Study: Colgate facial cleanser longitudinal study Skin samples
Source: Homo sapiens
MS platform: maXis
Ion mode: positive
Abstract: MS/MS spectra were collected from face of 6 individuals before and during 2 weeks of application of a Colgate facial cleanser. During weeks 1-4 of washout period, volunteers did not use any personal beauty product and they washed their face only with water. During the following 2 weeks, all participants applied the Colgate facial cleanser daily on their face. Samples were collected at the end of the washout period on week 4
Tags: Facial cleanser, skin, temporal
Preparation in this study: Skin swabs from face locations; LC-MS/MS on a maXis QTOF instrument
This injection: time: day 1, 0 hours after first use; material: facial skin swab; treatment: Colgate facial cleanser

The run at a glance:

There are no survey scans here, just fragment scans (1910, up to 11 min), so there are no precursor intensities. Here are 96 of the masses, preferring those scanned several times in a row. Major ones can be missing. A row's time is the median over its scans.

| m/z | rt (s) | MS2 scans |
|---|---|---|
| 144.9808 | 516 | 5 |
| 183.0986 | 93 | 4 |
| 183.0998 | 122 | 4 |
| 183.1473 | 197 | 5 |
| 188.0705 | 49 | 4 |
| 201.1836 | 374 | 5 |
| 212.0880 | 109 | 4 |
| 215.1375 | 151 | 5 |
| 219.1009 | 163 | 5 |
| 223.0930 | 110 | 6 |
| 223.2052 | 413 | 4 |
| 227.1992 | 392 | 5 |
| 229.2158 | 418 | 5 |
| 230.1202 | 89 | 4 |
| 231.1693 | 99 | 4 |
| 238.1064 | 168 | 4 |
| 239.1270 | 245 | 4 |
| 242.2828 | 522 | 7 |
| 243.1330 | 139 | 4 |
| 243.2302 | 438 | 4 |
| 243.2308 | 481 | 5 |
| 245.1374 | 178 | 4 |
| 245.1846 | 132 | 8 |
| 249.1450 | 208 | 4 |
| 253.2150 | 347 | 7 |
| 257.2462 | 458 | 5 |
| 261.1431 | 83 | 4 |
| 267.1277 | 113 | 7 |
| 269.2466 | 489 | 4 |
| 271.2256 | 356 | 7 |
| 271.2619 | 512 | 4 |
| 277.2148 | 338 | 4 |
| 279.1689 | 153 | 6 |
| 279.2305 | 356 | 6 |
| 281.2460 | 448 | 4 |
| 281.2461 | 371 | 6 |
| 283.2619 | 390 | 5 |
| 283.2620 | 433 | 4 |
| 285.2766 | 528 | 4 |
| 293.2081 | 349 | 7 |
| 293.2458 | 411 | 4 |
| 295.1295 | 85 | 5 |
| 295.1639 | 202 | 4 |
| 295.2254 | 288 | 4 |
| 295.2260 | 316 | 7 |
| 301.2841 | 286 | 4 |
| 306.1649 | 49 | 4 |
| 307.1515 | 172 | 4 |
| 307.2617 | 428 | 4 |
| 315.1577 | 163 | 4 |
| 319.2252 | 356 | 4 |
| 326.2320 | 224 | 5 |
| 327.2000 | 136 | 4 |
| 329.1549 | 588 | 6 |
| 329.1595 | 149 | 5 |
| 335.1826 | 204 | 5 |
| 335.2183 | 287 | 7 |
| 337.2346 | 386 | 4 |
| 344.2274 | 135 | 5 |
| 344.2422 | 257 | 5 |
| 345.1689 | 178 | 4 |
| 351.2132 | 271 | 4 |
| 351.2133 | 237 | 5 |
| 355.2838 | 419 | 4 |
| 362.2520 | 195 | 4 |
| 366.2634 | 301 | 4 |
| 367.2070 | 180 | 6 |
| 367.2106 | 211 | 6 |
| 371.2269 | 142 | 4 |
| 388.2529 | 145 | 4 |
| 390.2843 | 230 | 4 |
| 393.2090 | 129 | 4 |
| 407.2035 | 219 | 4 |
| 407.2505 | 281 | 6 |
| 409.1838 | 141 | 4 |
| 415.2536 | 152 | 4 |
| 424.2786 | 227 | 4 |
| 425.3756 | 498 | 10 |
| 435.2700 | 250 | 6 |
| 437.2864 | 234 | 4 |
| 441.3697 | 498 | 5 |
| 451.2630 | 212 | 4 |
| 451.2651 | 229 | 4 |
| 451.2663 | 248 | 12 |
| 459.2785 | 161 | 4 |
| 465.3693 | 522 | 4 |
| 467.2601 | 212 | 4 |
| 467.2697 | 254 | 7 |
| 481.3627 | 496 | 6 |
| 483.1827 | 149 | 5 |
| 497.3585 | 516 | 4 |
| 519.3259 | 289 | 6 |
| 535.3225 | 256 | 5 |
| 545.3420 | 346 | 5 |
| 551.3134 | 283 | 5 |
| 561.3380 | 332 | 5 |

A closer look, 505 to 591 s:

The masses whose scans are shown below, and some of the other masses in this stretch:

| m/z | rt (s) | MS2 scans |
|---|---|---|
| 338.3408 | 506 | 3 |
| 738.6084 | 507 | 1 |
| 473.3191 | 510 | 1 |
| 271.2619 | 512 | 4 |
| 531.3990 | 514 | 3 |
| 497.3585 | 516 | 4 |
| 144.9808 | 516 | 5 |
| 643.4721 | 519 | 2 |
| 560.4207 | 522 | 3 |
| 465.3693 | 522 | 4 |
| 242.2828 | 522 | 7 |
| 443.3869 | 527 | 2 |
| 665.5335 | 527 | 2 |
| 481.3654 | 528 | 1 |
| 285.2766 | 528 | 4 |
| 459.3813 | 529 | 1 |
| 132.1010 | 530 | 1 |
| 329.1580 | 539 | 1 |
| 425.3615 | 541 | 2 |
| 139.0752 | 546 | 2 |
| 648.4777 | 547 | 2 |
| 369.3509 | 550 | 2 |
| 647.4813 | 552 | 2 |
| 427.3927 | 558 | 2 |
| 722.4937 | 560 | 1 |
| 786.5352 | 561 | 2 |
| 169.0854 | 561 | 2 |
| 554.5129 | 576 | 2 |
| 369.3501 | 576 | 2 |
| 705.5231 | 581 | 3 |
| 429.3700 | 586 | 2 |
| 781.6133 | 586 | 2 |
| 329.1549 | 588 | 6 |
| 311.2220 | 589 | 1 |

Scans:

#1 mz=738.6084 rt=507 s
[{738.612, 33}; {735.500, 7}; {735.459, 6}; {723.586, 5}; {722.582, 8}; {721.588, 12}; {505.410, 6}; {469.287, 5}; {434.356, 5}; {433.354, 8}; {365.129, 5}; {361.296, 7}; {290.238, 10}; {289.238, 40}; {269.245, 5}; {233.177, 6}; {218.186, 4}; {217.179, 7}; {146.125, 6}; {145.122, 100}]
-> Ion formula probably C40H84NO10+. Estimated probability 0.53.
Possible structures for C40H80O10 [M+NH4]+ (probability):
  1,6,11,16,21,26,31,36,41,46-decaoxacyclopentacontane, C1CCOCCCCOCCCCOCCCCOCCCCOCCCCOCCCCOCCCCOCCCCOCCCCOC1 (0.48)
  something else (0.52)
Annotated peaks:
  145.122: C8H17O2+
  217.179: C12H25O3+
  269.245: C17H33O2+
  289.238: C16H33O4+
  361.296: C20H41O5+
  433.354: C24H49O6+
  505.410: C28H57O7+
  722.582: C39H80NO10+
  738.612: C40H84NO10+ precursor

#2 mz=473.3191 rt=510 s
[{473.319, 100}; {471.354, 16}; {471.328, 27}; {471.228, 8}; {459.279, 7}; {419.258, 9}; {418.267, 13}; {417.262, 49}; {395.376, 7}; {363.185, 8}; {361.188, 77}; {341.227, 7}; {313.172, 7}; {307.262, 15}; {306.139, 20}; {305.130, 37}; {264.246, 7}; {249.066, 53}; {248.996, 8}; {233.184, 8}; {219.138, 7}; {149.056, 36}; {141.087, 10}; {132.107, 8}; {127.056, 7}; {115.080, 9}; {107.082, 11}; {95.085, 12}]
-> The ion is C29H46O3P+. A better scan would help confirm this.

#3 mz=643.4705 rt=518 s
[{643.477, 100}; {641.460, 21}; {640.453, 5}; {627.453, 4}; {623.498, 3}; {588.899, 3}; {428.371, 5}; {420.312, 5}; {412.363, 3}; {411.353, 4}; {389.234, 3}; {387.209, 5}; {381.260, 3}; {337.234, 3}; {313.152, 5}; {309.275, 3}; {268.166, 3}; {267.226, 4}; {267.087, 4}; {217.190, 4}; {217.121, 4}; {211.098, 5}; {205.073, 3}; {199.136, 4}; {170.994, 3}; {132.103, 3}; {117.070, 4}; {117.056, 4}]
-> Low-mass fragments fit 132.103 C6H14NO2+, 117.070 C9H9+.

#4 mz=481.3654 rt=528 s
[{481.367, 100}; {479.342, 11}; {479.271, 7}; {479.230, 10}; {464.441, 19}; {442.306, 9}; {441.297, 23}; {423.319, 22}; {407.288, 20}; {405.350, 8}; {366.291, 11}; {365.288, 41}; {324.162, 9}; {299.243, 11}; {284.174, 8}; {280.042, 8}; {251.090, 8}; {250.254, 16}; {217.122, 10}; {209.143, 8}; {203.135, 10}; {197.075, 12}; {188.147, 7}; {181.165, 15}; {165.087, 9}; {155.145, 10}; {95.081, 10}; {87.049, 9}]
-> Ion formula probably C30H50NaO3+. This ion alone may not settle the call. Some main peaks are unassigned, so the spectrum may be mixed.

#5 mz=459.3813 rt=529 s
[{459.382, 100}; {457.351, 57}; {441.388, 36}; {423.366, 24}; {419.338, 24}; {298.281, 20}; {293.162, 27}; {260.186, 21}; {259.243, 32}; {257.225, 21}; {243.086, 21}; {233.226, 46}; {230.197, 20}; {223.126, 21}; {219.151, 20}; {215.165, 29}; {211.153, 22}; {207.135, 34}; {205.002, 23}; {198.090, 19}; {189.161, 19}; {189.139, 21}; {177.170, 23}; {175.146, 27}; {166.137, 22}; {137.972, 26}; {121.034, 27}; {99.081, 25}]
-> Ion formula probably C30H51O3+. Some main peaks are unassigned, so the spectrum may be mixed.

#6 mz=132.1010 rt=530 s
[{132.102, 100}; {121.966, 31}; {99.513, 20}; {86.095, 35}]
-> Ion formula probably C6H14NO2+. A better scan would help confirm this.

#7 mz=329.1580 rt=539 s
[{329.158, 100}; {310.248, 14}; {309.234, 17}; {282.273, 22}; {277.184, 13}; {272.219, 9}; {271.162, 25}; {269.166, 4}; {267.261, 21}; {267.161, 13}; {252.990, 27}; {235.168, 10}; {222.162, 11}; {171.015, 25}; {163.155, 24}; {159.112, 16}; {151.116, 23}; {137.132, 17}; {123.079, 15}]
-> Low-mass fragments fit 163.155 C6H19N4O+, 137.132 C10H17+.

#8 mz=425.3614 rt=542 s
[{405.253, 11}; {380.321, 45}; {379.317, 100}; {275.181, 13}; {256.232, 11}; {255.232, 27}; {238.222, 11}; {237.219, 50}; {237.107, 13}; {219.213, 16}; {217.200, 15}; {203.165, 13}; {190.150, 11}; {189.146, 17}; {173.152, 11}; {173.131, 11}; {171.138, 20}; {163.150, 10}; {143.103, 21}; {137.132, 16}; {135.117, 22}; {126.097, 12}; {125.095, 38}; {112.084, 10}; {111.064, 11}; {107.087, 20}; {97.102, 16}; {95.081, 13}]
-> Ion formula probably C26H49O4+. Estimated probability 0.60.
Possible structures for C26H48O4 [M+H]+ (probability):
  7-[(Z)-hexadec-9-enoyl]oxydecanoic acid, CCCCCCC=CCCCCCCCC(=O)OC(CCC)CCCCCC(=O)O (0.05)
  3-decanoyloxyhexadec-9-enoic acid, CCCCCCC=CCCCCCC(CC(=O)O)OC(=O)CCCCCCCCC (0.04)
  3-hydroxy octanoic acid-C18:1, CCCCCCCCC=CCCCCCCCC(=O)OC(CCCCC)CC(=O)O (0.04)
  something else (0.87)
Annotated peaks:
  97.102: C7H13+
  107.087: C8H11+
  125.095: C8H13O+
  135.117: C10H15+
  137.132: C10H17+
  171.138: C10H19O2+
  173.131: C13H17+
  173.152: C10H21O2+
  203.165: C11H23O3+
  237.219: C16H29O+
  255.232: C16H31O2+
  379.317: C24H43O3+

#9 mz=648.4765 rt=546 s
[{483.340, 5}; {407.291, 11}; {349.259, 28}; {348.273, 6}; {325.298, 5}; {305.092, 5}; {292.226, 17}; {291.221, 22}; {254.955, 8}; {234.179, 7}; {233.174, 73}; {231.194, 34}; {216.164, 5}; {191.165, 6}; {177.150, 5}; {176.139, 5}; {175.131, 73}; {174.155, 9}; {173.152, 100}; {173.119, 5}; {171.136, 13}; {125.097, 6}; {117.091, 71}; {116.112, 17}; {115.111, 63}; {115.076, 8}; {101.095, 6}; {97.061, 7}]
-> Low-mass fragments fit 125.097 C8H13O+, 115.076 C6H11O2+.

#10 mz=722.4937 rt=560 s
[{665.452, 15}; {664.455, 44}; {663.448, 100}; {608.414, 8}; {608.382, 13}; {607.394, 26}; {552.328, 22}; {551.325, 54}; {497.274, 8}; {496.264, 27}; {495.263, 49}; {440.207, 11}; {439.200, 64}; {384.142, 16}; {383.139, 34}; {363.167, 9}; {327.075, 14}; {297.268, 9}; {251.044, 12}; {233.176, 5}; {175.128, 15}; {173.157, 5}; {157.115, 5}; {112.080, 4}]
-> Ion formula probably C44H69NO5P+. Estimated probability 0.58.
Annotated peaks:
  327.075: C18H16O4P+
  383.139: C22H24O4P+
  439.200: C26H32O4P+
  495.263: C30H40O4P+
  496.264: C29H39NO4P+
  551.325: C34H48O4P+
  608.382: C37H55NO4P+
  663.448: C42H64O4P+

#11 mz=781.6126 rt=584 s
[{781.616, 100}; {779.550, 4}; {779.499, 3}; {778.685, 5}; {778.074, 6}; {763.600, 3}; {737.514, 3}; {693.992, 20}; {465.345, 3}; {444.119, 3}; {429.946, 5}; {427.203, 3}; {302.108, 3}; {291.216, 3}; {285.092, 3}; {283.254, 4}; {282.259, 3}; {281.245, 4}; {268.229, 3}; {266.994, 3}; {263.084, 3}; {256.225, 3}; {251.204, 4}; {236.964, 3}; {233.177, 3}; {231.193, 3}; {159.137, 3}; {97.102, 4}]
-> Losses from the precursor: H2O to 763.600. Low-mass fragments fit 97.102 C7H13+.

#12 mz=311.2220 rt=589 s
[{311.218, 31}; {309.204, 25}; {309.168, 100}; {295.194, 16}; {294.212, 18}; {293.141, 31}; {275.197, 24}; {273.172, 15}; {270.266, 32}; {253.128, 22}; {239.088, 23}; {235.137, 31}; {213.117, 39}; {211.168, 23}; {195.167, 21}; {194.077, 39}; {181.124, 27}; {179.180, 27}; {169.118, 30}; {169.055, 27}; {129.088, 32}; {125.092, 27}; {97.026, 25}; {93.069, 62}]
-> Ion formula probably C18H31O4+. A better scan would help confirm this.

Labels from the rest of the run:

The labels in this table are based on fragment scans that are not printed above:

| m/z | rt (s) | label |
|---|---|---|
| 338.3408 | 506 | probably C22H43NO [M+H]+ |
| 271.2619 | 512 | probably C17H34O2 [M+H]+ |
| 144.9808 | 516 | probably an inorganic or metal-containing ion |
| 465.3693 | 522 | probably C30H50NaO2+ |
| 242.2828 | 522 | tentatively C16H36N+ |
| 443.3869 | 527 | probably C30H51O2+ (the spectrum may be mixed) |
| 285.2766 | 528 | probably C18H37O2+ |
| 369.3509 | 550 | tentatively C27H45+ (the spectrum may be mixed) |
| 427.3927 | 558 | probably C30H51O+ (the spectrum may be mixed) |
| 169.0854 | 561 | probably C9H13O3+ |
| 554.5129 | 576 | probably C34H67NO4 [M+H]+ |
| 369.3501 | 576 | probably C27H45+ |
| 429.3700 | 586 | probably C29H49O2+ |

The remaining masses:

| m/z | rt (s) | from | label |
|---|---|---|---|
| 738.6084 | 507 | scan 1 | tentatively C40H84NO10+ |
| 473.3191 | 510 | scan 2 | probably C29H46O3P+ |
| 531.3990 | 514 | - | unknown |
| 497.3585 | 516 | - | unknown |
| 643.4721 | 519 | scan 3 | unknown |
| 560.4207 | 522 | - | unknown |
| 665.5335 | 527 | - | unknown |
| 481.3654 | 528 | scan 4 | tentatively C30H50NaO3+ (the spectrum may be mixed) |
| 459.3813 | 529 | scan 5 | tentatively C30H51O3+ (the spectrum may be mixed) |
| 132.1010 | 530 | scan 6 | tentatively C6H14NO2+ |
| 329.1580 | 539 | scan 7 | unknown |
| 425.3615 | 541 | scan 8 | tentatively C26H49O4+ |
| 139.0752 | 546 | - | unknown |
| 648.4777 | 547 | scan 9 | unknown |
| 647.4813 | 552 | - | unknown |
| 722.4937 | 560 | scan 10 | tentatively C44H69NO5P+ |
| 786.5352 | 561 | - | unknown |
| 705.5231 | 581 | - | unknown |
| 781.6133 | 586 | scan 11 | unknown |
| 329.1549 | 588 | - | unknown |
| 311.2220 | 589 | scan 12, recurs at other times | tentatively C18H31O4+ (perhaps background, or a peak's tail) |